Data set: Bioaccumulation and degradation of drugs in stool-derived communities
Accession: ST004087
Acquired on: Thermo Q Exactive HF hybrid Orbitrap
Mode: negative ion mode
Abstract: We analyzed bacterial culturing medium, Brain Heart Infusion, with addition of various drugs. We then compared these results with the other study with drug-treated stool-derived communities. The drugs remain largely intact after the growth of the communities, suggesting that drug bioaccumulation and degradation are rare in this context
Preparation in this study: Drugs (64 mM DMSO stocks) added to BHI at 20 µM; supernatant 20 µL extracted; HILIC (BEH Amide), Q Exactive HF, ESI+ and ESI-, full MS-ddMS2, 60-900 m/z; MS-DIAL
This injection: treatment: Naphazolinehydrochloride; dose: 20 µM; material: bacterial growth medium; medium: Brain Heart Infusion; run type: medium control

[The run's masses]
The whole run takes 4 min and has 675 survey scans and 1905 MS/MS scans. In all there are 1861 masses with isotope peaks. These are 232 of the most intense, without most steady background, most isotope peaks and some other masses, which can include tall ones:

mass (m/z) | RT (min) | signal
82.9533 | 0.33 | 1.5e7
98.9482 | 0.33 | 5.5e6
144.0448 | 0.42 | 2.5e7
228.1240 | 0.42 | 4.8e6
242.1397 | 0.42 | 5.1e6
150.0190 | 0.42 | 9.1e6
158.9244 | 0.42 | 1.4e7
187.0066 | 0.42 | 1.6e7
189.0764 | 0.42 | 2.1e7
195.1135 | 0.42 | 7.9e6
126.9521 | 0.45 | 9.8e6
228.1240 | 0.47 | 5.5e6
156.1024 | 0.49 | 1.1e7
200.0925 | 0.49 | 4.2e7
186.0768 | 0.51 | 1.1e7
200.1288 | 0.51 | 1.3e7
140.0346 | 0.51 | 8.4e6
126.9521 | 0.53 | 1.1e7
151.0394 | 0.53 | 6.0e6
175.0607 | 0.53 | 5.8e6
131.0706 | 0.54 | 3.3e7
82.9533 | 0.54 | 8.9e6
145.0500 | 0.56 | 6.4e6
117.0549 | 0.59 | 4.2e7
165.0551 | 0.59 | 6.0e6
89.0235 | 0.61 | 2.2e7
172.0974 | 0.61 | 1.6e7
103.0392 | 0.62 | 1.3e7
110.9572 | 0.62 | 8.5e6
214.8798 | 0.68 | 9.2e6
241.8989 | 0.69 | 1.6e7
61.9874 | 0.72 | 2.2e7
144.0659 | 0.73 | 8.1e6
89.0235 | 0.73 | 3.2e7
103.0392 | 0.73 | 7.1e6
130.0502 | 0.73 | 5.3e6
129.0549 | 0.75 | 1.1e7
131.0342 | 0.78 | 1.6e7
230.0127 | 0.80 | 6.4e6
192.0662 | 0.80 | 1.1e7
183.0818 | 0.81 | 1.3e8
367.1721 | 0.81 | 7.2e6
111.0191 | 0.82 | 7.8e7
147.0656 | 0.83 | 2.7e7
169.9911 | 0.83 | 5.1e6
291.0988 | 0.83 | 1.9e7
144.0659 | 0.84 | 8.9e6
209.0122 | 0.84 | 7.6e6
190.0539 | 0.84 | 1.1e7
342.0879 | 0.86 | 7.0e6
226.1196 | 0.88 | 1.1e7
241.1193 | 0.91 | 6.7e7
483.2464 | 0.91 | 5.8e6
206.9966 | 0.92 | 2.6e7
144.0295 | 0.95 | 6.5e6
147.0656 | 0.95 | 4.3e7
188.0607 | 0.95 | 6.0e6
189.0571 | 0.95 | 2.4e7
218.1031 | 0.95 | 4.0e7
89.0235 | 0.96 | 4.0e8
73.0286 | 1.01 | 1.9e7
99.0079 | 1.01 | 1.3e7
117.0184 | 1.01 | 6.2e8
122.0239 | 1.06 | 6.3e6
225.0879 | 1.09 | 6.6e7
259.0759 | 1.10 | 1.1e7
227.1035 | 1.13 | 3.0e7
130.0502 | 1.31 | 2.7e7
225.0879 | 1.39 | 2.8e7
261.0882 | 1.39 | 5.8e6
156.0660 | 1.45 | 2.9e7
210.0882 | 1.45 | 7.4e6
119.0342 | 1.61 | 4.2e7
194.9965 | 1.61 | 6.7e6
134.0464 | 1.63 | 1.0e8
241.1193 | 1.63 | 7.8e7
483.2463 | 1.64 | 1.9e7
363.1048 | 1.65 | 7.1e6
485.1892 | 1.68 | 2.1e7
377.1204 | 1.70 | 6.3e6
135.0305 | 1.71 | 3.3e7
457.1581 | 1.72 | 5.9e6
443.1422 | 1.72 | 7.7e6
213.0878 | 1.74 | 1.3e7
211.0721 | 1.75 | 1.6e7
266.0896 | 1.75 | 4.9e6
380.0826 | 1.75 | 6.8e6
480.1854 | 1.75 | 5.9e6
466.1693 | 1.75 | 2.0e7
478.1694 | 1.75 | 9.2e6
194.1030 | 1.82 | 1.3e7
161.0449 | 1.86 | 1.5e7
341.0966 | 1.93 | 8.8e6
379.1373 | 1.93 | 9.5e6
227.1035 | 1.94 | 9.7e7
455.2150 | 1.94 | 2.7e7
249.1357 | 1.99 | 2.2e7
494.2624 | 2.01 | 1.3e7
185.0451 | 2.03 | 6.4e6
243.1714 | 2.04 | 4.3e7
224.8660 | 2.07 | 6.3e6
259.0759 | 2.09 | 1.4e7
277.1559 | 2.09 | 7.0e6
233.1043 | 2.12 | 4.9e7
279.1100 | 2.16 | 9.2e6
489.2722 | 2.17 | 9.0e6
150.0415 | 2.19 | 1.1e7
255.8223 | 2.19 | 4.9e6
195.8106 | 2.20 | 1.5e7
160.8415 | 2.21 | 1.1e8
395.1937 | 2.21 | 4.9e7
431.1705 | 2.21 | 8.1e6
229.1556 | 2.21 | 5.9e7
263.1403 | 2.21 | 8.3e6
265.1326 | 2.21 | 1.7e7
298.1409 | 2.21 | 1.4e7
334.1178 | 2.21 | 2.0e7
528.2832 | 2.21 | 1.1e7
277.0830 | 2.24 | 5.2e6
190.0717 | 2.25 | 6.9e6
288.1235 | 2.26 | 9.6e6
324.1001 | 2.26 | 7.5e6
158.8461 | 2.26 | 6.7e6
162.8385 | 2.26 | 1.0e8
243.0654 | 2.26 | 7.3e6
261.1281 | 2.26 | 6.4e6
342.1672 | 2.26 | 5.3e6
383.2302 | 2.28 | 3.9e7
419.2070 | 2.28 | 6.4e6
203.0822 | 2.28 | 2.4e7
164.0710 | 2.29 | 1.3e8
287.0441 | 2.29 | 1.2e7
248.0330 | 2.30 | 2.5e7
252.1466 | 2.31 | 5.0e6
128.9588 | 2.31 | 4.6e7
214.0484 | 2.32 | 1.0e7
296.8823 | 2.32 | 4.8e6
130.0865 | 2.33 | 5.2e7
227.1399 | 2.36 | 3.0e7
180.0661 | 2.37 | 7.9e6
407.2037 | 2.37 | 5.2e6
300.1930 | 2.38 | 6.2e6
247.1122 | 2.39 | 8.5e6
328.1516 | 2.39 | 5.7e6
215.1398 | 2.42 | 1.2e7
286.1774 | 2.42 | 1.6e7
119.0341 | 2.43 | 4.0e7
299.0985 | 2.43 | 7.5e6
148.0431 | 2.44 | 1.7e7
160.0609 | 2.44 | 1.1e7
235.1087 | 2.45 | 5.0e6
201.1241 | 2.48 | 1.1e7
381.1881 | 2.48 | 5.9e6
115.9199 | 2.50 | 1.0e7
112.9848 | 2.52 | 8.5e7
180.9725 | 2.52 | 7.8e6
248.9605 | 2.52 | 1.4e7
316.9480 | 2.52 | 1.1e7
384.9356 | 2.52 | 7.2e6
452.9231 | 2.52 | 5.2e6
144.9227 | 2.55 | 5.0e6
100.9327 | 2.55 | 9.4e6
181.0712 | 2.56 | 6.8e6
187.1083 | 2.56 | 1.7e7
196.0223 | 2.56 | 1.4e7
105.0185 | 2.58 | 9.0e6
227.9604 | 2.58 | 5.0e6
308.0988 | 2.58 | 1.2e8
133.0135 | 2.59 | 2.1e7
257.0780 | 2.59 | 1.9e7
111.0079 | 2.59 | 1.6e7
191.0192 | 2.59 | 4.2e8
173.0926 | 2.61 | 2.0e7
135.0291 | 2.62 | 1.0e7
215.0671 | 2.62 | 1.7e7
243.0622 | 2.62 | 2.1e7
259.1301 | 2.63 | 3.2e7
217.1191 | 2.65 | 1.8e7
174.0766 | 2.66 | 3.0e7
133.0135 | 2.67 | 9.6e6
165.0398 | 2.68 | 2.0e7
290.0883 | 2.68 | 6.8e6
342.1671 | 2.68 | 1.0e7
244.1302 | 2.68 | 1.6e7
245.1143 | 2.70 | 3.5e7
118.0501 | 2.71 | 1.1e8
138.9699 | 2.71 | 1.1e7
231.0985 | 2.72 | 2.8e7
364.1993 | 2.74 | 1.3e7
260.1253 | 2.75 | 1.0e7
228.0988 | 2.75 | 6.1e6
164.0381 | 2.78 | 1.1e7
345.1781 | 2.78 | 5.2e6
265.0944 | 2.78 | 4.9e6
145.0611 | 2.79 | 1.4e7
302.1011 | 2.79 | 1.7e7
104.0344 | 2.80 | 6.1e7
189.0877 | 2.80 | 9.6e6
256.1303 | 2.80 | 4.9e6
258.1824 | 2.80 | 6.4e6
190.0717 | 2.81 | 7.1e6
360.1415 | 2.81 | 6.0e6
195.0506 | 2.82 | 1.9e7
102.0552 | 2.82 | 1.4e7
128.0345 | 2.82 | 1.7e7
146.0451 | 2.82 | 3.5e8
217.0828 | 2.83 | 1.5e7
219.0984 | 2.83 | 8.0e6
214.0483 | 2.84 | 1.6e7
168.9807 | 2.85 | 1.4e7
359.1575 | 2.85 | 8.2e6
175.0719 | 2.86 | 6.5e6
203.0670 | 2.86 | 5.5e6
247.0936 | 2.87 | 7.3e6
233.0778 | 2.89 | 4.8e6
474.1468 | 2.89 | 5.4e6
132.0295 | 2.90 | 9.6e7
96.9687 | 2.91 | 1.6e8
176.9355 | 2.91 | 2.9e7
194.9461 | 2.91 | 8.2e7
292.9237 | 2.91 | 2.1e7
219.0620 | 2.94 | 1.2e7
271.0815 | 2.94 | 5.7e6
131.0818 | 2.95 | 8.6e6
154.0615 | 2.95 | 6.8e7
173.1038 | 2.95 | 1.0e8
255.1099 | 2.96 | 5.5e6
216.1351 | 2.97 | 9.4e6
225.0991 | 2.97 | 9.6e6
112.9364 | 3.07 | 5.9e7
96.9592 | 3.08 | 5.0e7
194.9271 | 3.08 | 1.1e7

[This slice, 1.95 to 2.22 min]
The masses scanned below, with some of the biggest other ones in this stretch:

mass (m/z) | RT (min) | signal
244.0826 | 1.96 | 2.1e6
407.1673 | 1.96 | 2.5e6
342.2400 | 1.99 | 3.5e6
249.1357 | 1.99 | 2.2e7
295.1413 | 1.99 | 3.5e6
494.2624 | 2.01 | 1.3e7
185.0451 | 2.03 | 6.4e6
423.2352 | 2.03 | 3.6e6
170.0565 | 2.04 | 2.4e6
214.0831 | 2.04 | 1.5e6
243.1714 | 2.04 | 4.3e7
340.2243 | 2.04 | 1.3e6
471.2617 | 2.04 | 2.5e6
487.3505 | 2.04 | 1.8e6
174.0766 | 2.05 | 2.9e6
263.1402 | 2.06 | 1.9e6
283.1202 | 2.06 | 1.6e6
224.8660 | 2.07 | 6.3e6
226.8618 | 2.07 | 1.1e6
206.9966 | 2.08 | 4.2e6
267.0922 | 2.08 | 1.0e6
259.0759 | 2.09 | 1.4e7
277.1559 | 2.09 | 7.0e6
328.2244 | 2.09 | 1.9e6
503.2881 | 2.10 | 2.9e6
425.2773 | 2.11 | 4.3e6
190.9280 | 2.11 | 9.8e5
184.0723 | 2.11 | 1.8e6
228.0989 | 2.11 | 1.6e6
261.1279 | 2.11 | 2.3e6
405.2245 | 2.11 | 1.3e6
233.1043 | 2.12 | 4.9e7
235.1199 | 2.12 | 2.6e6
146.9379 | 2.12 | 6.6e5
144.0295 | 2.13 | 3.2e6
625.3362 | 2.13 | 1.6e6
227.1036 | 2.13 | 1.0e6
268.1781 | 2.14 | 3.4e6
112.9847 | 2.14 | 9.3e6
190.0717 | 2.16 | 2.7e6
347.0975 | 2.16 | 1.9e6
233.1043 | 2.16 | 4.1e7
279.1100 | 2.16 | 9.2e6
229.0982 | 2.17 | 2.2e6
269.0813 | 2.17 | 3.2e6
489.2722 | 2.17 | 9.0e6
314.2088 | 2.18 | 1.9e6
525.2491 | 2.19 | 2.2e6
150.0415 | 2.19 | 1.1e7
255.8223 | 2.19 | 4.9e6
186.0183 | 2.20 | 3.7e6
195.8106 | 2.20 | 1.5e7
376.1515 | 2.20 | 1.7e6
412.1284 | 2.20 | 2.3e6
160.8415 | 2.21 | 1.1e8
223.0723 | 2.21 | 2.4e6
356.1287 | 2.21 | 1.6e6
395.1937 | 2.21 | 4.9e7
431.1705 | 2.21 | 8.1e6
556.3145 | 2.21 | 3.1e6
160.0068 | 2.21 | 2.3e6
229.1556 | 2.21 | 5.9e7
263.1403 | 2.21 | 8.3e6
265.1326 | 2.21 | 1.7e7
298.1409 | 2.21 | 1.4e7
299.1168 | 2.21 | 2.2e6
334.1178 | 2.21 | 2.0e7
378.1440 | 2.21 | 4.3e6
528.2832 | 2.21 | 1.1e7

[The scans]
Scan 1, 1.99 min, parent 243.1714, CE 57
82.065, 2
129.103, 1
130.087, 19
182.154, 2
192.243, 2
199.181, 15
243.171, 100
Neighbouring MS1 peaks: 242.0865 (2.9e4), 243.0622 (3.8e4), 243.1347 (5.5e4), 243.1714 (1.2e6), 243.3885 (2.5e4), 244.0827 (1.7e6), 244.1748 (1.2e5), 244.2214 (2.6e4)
Ion C12H23N2O3-, likely [M-H]- of C12H24N2O3; structure open. Likely class: Carboxylic acids and derivatives.
Peaks: 82.065 C5H8N-; 129.103 C6H13N2O-; 130.087 C6H12NO2-; 182.154 C11H20NO- loss of CH3NO2; 199.181 C11H23N2O- loss of CO2; 243.171 precursor

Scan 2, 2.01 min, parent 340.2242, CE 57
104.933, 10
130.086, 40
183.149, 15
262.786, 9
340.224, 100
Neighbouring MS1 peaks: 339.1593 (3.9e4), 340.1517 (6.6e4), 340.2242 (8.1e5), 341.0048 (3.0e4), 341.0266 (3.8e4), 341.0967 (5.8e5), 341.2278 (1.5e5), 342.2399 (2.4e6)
Tentative composition C17H30N3O4-.
Peaks: 130.086 C6H12NO2-; 183.149 C10H19N2O-; 340.224 precursor

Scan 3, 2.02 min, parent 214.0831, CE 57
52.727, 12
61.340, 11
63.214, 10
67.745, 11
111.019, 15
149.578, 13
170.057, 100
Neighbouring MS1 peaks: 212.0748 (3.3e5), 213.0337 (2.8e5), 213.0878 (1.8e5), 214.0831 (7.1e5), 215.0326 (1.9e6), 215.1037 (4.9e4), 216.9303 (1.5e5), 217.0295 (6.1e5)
Ion C8H12N3O4-, likely [M-H]- of C8H13N3O4; structure open.
Peaks: 111.019 C4H3N2O2-; 170.057 C6H8N3O3- loss of C2H4O

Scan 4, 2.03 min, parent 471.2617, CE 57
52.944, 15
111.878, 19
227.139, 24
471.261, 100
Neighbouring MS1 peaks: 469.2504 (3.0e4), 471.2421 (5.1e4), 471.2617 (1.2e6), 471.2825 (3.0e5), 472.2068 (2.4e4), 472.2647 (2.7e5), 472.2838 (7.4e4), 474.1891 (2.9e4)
Tentative composition C25H35N4O5-. Another ion of the same compound would help confirm this.

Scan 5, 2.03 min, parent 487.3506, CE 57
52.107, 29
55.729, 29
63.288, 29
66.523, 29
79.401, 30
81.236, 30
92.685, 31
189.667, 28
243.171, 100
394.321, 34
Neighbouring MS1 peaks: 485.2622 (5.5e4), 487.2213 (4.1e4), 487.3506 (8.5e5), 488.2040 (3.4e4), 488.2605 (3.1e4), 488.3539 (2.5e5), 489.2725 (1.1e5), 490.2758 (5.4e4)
Appears at about the same time as scan 1, and together they fit one molecule, C12H24N2O3, as [M-H]- there and [2M-H]- here. The ion is then C24H47N4O6-.

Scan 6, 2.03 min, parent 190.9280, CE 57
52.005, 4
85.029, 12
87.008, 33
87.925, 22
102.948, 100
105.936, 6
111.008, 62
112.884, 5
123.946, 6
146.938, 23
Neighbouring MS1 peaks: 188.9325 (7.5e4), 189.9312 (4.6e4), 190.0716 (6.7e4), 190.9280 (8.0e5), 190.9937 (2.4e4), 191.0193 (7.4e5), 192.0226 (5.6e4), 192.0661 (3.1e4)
Likely inorganic or metal-containing ion. The spectrum may be mixed.

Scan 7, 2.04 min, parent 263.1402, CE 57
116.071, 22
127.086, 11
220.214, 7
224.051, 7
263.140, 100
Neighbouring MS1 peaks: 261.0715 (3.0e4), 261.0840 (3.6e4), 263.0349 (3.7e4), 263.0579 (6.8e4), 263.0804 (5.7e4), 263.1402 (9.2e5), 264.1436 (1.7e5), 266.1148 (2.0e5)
[M-H]- of C14H20N2O3; probably Phenylalanylvaline, CC(C)C(NC(=O)C(N)Cc1ccccc1)C(=O)O or a near isomer. Likely class: Carboxylic acids and derivatives. This scan alone may not settle the call.
Peaks: 116.071 C5H10NO2-; 127.086 C6H11N2O-; 263.140 precursor

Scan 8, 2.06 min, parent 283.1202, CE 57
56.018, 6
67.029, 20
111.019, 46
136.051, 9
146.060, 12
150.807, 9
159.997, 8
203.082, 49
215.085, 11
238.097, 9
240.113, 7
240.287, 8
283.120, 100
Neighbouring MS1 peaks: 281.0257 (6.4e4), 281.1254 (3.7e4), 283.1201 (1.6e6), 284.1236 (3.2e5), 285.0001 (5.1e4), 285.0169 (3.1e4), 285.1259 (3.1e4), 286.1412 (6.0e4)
[M-H]- of C15H16N4O2; probably CYCLO(-HIS-PHE), O=C1NC(Cc2cnc[nH]2)C(=O)NC1Cc1ccccc1 or a near isomer. Likely class: Carboxylic acids and derivatives.
Peaks: 67.029 C3H3N2-; 111.019 C4H3N2O2-; 136.051 C6H6N3O-; 146.060 C9H8NO-; 203.082 C11H11N2O2- loss of C4H4N2; 238.097 C14H12N3O- loss of CH3NO; 240.113 C14H14N3O- loss of HNCO; 283.120 precursor

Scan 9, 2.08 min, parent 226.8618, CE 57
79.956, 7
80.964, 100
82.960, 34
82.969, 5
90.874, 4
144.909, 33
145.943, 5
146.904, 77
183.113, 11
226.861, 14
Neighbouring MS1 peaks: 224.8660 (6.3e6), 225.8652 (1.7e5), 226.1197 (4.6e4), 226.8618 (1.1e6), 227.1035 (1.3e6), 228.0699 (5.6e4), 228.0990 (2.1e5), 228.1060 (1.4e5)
Likely inorganic or metal-containing ion. The spectrum may be mixed.

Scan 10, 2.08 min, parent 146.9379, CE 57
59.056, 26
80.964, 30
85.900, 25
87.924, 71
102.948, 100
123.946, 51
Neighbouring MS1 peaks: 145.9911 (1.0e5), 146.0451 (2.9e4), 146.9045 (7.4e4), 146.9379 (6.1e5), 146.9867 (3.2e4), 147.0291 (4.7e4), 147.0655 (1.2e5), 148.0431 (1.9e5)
Probably not a sample metabolite as such: iron adduct ion, FeC2H3O4-.

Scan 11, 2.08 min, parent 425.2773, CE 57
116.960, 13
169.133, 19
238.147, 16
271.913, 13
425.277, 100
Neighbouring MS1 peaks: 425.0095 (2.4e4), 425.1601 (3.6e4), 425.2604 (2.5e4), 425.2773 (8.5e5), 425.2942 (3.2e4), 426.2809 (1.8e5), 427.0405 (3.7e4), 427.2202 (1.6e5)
The ion is C21H37N4O5-. This scan alone may not settle the call.

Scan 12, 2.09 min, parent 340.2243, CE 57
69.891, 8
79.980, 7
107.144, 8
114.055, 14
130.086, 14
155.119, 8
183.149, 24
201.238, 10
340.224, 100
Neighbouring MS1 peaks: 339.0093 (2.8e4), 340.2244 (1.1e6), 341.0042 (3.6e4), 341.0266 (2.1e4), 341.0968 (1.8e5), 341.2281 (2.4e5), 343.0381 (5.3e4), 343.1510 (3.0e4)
[M-H]- of C17H31N3O4; probably diprotin A, CCC(C)C(N)C(=O)N1CCCC1C(=O)NC(C(=O)O)C(C)CC or a near isomer.
Candidates for C17H31N3O4 [M-H]-, with the chance of each: 0.18 diprotin A, CCC(C)C(N)C(=O)N1CCCC1C(=O)NC(C(=O)O)C(C)CC; 0.05 Leu-Pro-Ile, CCC(C)C(NC(=O)C1CCCN1C(=O)C(N)CC(C)C)C(=O)O; 0.77 none of these
Peaks: 114.055 C5H8NO2-; 130.086 C6H12NO2-; 155.119 C8H15N2O-; 183.149 C10H19N2O-; 340.224 precursor

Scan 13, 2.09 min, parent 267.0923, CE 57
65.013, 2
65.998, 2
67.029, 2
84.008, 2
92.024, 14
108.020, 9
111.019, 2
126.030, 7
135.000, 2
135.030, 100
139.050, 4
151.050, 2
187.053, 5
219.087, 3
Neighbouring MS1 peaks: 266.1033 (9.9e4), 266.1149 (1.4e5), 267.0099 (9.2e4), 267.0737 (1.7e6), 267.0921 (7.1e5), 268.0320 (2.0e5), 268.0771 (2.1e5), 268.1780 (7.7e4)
Tentative composition C11H15N4O2S-. The spectrum may be mixed.
Candidates for C11H16N4O2S [M-H]-, with the chance of each: 0.14 CSCCC1NC(=O)C(Cc2cnc[nH]2)NC1=O (in silico); 0.86 none of these
Peaks: 92.024 C4H2N3-; 108.020 C4H2N3O-; 126.030 C4H4N3O2-; 135.030 C5H3N4O-; 187.053 C7H11N2O2S- loss of C4H4N2

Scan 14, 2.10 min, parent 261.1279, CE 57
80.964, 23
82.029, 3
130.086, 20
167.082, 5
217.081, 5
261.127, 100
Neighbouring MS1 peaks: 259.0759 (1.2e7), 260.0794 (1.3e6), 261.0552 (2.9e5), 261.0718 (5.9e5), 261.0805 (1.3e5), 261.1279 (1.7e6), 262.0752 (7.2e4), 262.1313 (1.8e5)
Tentative composition C11H21N2O3S-.
Candidates for C11H22N2O3S [M-H]-, with the chance of each: 0.15 methionylisoleucine, CCC(C)C(NC(=O)C(N)CCSC)C(=O)O; 0.07 Met-Leu, CSCCC(N)C(=O)NC(CC(C)C)C(=O)O; 0.78 none of these
Peaks: 80.964 HO3S-; 82.029 C4H4NO-; 130.086 C6H12NO2-; 167.082 C8H11N2O2-; 261.127 precursor

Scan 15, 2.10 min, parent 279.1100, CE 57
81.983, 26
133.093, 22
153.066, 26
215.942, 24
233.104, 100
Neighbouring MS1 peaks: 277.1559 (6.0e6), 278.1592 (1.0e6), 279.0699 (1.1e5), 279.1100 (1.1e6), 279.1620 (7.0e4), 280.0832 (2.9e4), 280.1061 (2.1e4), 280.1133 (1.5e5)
Tentative composition C12H15N4O4-.
Peaks: 153.066 C7H9N2O2-; 233.104 C11H13N4O2- loss of CH2O2

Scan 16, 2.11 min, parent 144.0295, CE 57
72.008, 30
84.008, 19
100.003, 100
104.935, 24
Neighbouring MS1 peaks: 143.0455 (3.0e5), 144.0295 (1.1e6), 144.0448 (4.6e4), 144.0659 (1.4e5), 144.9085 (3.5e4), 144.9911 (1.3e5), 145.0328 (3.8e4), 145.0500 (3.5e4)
Tentative composition C5H6NO4-.
Peaks: 72.008 C2H2NO2- loss of C3H4O2; 84.008 C3H2NO2- loss of C2H4O2; 100.003 C3H2NO3- loss of C2H4O

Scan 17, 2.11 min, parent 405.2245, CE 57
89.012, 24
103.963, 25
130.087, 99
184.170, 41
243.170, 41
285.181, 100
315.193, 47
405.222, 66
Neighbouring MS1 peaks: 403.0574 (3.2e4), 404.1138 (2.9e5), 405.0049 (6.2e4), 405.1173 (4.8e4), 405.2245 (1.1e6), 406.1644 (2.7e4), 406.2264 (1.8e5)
Ion C18H33N2O8-, likely [M-H]- of C18H34N2O8; structure open.
Peaks: 130.087 C6H12NO2-; 184.170 C11H22NO-; 243.170 C12H23N2O3-; 285.181 C14H25N2O4-; 315.193 C15H27N2O5- loss of C3H6O3; 405.222 precursor

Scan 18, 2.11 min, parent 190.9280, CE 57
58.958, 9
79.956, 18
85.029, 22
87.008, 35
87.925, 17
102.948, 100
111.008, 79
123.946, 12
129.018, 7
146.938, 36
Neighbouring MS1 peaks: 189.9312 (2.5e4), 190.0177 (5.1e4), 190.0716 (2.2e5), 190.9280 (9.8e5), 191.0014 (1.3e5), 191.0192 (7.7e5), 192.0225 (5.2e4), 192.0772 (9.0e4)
Likely inorganic or metal-containing ion.

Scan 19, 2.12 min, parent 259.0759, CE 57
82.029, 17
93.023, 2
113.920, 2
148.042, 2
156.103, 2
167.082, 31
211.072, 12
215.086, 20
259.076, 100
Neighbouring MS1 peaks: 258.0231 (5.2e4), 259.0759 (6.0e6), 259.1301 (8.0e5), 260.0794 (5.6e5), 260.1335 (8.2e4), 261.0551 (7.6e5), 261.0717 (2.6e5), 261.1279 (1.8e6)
The ion is C10H15N2O4S-. Likely class: Carboxylic acids and derivatives.
Peaks: 82.029 C4H4NO-; 148.042 C5H10NO2S-; 156.103 C8H14NO2-; 167.082 C8H11N2O2- loss of C2H4O2S; 211.072 C9H11N2O4- loss of CH4S; 215.086 C9H15N2O2S- loss of CO2; 259.076 precursor

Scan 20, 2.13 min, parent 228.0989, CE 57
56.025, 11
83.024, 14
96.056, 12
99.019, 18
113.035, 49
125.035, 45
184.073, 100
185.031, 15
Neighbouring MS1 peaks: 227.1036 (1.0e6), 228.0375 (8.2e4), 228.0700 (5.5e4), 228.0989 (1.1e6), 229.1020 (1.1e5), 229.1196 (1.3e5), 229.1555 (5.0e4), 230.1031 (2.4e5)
Ion C9H14N3O4-, likely [M-H]- of C9H15N3O4; structure open.
Candidates for C9H15N3O4 [M-H]-, with the chance of each: 0.08 3-[5-(1-hydroxyethyl)-3,6-dioxopiperazin-2-yl]propanamide, CC(O)C1NC(=O)C(CCC(N)=O)NC1=O (in silico); 0.03 CC1NC(=O)CNC(=O)C(C(C)O)NC1=O (in silico); 0.89 none of these
Peaks: 83.024 C3H3N2O-; 96.056 C4H6N3-; 99.019 C3H3N2O2-; 113.035 C4H5N2O2-; 125.035 C5H5N2O2-

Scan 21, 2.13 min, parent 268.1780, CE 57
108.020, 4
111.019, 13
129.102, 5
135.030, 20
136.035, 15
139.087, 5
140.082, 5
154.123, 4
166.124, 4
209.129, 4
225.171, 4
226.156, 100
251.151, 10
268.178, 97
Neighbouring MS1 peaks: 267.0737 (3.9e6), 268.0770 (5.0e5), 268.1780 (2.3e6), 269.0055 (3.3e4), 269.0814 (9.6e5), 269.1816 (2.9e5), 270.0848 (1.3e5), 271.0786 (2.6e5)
Tentative composition C12H22N5O2-. Likely class: Carboxylic acids and derivatives.
Peaks: 111.019 C4H3N2O2-; 129.102 C6H13N2O-; 135.030 C5H3N4O-; 139.087 C7H11N2O-; 140.082 C6H10N3O-; 225.171 C11H21N4O- loss of HNCO; 226.156 C11H20N3O2- loss of CH2N2; 251.151 C12H19N4O2- loss of NH3; 268.178 precursor

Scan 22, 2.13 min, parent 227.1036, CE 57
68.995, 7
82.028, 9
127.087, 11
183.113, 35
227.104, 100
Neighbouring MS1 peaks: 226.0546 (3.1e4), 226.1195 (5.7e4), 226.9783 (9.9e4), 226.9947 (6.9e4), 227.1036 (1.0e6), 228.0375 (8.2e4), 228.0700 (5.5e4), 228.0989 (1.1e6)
[M-H]- of C10H16N2O4; probably Pyroglutamylvaline, CC(C)C(NC(=O)C1CCC(=O)N1)C(=O)O or a near isomer. Likely class: Carboxylic acids and derivatives.
Peaks: 82.028 C4H4NO-; 127.087 C6H11N2O-; 183.113 C9H15N2O2- loss of CO2; 227.104 precursor

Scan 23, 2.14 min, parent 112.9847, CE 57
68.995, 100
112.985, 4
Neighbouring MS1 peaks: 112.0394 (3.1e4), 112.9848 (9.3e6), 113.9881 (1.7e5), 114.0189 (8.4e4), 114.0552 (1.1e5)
[M-H]- of C2HF3O2, probably Trifluoroacetic acid, O=C(O)C(F)(F)F. Likely class: Carboxylic acids and derivatives. This scan alone may not settle the call.
Candidates for C2HF3O2 [M-H]-, with the chance of each: 0.77 Trifluoroacetic acid, O=C(O)C(F)(F)F; 0.23 none of these
Peaks: 68.995 CF3- loss of CO2; 112.985 precursor

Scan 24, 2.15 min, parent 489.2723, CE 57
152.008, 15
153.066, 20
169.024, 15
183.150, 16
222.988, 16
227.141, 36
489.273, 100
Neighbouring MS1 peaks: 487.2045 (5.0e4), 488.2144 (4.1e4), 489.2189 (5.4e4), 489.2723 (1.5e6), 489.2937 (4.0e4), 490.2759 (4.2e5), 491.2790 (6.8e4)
Ion C25H37N4O6-, likely [M-H]- of C25H38N4O6; structure open. This scan alone may not settle the call.
Candidates for C25H38N4O6 [M-H]-, with the chance of each: 0.11 tyrosyl-l-valyl-l-prolyl-l-leucine, CC(C)CC(NC(=O)C1CCCN1C(=O)C(NC(=O)C(N)Cc1ccc(O)cc1)C(C)C)C(=O)O; 0.07 CC(C)CC(NC(=O)C1CCCN1C(=O)C(NC(=O)C(N)Cc1ccccc1)C(C)(C)O)C(=O)O (in silico); 0.82 none of these
Peaks: 153.066 C7H9N2O2-; 169.024 C6H5N2O4-; 183.150 C10H19N2O-; 489.273 precursor

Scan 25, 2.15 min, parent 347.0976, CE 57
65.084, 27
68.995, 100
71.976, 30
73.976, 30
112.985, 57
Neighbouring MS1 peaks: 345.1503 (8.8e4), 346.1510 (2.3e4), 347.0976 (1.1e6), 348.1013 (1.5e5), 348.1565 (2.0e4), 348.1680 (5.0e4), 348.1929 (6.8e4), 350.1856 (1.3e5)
Elutes with scan 15, and the two masses fit one molecule, C11H14N4O2, as [M+HCOO]- there and [M+HCOO+HCOONa]- here. So this ion is probably C13H16N4NaO6-.
Peaks: 68.995 CH2NaO2-; 112.985 C2H2NaO4-

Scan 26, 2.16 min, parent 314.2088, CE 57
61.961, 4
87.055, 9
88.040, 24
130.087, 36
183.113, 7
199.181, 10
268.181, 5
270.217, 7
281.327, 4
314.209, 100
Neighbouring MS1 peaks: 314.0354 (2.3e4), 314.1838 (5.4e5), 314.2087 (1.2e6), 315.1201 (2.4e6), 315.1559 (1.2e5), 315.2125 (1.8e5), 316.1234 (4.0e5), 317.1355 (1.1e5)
Ion C15H28N3O4-, likely [M-H]- of C15H29N3O4; structure open.
Candidates for C15H29N3O4 [M-H]-, with the chance of each: 0.20 Ala-Leu-Leu, CC(C)CC(NC(=O)C(CC(C)C)NC(=O)C(C)N)C(=O)O; 0.07 Ala-Ile-Ile, CCC(C)C(NC(=O)C(NC(=O)C(C)N)C(C)CC)C(=O)O; 0.07 Ala-Leu-Ile, CCC(C)C(NC(=O)C(CC(C)C)NC(=O)C(C)N)C(=O)O; 0.06 Ala-Ile-Leu, CCC(C)C(NC(=O)C(C)N)C(=O)NC(CC(C)C)C(=O)O; 0.60 none of these
Peaks: 87.055 C3H7N2O-; 88.040 C3H6NO2-; 130.087 C6H12NO2-; 183.113 C9H15N2O2-; 199.181 C11H23N2O-; 270.217 C14H28N3O2- loss of CO2; 314.209 precursor

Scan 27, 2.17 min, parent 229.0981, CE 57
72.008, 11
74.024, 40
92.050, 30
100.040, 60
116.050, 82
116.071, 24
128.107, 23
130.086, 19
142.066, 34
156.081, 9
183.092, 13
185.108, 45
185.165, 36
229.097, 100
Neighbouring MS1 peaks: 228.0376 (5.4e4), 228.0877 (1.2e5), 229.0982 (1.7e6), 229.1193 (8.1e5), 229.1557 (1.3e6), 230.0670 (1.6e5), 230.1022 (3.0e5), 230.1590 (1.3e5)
Level 3: C13H14N2O2 | [M-H]- | Tetrahydroharman-3-carboxylic acid or isomer | CC1NC(C(=O)O)Cc2c1[nH]c1ccccc21. Class: Harmala alkaloids.
Peaks: 72.008 C2H2NO2-; 74.024 C2H4NO2-; 92.050 C6H6N-; 100.040 C4H6NO2-; 116.050 C8H6N-; 142.066 C10H8N- loss of C3H5NO2; 156.081 C11H10N- loss of C2H3NO2; 183.092 C12H11N2- loss of CH2O2; 185.108 C12H13N2- loss of CO2; 229.097 precursor

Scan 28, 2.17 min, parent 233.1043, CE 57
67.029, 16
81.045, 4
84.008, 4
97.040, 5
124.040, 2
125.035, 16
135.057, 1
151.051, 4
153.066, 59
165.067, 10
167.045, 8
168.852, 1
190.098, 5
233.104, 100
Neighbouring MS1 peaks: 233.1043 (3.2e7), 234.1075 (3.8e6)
Comes out with scan 15, and the two masses fit one molecule, C11H14N4O2, as [M+HCOO]- there and [M-H]- here. C11H14N4O2, seen as [M-H]-. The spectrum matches Cyclo(his-pro), O=C1NC(Cc2cnc[nH]2)C(=O)N2CCCC12 (MSI level 2). Class: Carboxylic acids and derivatives.
Peaks: 67.029 C3H3N2-; 81.045 C4H5N2- (*Cc1cnc[nH]1); 84.008 C3H2NO2-; 97.040 C4H5N2O-; 124.040 C6H6NO2-; 125.035 C5H5N2O2-; 151.051 C7H7N2O2- (*C1NC(=O)C2CCCN2C1=O); 153.066 C7H9N2O2- (*C1NC(=O)C2CCCN2C1=O); 165.067 C8H9N2O2- (*CC1NC(=O)C2CCCN2C1=O); 190.098 C10H12N3O- loss of HNCO; 233.104 precursor

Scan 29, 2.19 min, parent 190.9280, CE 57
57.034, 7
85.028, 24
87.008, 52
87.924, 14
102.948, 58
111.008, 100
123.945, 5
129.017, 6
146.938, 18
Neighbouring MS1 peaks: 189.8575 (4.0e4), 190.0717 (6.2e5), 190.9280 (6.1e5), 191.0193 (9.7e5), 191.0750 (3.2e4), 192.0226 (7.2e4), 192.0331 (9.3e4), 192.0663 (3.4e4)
Likely inorganic or metal-containing ion. The spectrum may be mixed.

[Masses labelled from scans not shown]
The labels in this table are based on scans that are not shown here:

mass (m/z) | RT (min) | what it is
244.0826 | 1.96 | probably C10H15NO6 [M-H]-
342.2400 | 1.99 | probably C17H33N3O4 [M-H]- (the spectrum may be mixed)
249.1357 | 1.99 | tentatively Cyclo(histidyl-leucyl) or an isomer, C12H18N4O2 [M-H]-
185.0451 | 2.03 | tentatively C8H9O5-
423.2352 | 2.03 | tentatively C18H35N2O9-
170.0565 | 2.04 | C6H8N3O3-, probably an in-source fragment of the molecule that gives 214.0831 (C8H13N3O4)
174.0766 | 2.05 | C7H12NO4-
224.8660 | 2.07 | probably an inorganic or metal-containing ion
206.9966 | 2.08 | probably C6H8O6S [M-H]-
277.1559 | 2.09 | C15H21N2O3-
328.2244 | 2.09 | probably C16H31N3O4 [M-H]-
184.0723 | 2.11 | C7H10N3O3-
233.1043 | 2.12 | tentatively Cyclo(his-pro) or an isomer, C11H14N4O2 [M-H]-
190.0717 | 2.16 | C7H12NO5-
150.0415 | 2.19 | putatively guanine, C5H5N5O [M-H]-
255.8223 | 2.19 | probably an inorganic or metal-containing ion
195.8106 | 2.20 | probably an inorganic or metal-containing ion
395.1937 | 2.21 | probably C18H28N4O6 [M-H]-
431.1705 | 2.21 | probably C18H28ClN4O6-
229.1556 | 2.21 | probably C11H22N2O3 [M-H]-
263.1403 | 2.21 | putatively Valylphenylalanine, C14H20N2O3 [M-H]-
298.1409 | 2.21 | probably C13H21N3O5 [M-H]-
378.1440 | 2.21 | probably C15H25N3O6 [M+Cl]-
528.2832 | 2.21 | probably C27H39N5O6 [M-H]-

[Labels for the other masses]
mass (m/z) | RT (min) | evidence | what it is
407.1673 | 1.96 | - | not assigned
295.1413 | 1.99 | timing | probably [M+HCOO]- of the molecule that gives 249.1357 (tentatively Cyclo(histidyl-leucyl) or an isomer)
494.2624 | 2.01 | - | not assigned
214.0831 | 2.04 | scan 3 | probably C8H13N3O4 [M-H]-
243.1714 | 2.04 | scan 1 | probably C12H24N2O3 [M-H]-
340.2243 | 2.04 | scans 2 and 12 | likely diprotin A or an isomer, C17H31N3O4 [M-H]-
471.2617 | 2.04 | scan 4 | tentatively C25H35N4O5-
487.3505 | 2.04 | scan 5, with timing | probably [2M-H]- of the molecule that gives 243.1714 (C12H24N2O3)
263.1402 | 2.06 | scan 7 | likely Phenylalanylvaline or an isomer, C14H20N2O3 [M-H]-
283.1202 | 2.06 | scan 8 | likely CYCLO(-HIS-PHE) or an isomer, C15H16N4O2 [M-H]-
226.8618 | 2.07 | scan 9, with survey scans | probably an isotope peak of 224.8660
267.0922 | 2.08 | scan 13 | tentatively C11H15N4O2S- (the spectrum may be mixed)
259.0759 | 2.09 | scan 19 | C10H15N2O4S-
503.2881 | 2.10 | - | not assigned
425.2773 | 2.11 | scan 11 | probably C21H37N4O5-
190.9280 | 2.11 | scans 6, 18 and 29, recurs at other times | probably an inorganic or metal-containing ion (perhaps background, or a peak's tail)
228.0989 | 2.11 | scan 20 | probably C9H15N3O4 [M-H]-
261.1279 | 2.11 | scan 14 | tentatively C11H21N2O3S-
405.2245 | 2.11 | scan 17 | probably C18H34N2O8 [M-H]-
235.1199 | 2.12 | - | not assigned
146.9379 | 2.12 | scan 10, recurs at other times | probably an iron adduct ion (perhaps background, or a peak's tail)
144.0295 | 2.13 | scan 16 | tentatively C5H6NO4-
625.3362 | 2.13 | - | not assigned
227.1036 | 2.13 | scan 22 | likely Pyroglutamylvaline or an isomer, C10H16N2O4 [M-H]-
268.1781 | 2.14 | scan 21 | tentatively C12H22N5O2-
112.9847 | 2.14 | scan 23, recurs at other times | likely Trifluoroacetic acid, C2HF3O2 [M-H]-, usually a lab contaminant (perhaps background, or a peak's tail)
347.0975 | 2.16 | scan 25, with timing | tentatively C13H16N4NaO6-, though it may just be [M+CF3COO]- of the molecule that gives 233.1043 (putatively Cyclo(his-pro))
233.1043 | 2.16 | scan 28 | putatively Cyclo(his-pro), C11H14N4O2 [M-H]-
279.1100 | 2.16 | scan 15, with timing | probably [M+HCOO]- of the molecule that gives 233.1043 (putatively Cyclo(his-pro))
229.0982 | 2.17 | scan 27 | tentatively Tetrahydroharman-3-carboxylic acid or an isomer, C13H14N2O2 [M-H]-
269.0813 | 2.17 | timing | probably [M+Cl]- of the molecule that gives 233.1043 (putatively Cyclo(his-pro))
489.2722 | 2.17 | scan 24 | probably C25H38N4O6 [M-H]-
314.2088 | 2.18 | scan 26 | probably C15H29N3O4 [M-H]-
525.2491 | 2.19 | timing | probably [M+Cl]- of the molecule that gives 489.2722 (C25H38N4O6)
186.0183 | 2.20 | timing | probably [M+Cl]- of the molecule that gives 150.0415 (putatively guanine)
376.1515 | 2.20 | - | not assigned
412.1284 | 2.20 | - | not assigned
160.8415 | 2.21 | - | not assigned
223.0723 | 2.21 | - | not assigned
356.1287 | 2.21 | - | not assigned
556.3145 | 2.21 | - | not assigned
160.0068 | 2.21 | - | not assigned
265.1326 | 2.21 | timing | probably [M+Cl]- of the molecule that gives 229.1556 (C11H22N2O3)
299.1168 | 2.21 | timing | probably [M+Cl]- of the molecule that gives 263.1403 (putatively Valylphenylalanine)
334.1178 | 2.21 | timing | probably [M+Cl]- of the molecule that gives 298.1409 (C13H21N3O5)

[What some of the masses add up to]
- At 1.99 min, 2 masses probably come from one molecule, tentatively Cyclo(histidyl-leucyl) or an isomer (C12H18N4O2): 249.1357 [M-H]- and 295.1413 [M+HCOO]-.
- At 2.04 min, 2 masses probably come from one molecule, C12H24N2O3: 243.1714 [M-H]- and 487.3505 [2M-H]-.
- At 2.04 min, 2 masses probably come from one molecule, C8H13N3O4: 214.0831 [M-H]- and 170.0565 fragment.
- At 2.16 min, 3 masses probably come from one molecule, putatively Cyclo(his-pro) (C11H14N4O2): 233.1043 [M-H]-, 279.1100 [M+HCOO]- and 269.0813 [M+Cl]-.
- At 2.17 min, 2 masses probably come from one molecule, C25H38N4O6: 489.2722 [M-H]- and 525.2491 [M+Cl]-.
- At 2.19 min, 2 masses probably come from one molecule, putatively guanine (C5H5N5O): 150.0415 [M-H]- and 186.0183 [M+Cl]-.
- At 2.21 min, 2 masses probably come from one molecule, putatively Valylphenylalanine (C14H20N2O3): 263.1403 [M-H]- and 299.1168 [M+Cl]-.
- At 2.21 min, 2 masses probably come from one molecule, C11H22N2O3: 229.1556 [M-H]- and 265.1326 [M+Cl]-.
- At 2.21 min, 2 masses probably come from one molecule, C13H21N3O5: 298.1409 [M-H]- and 334.1178 [M+Cl]-.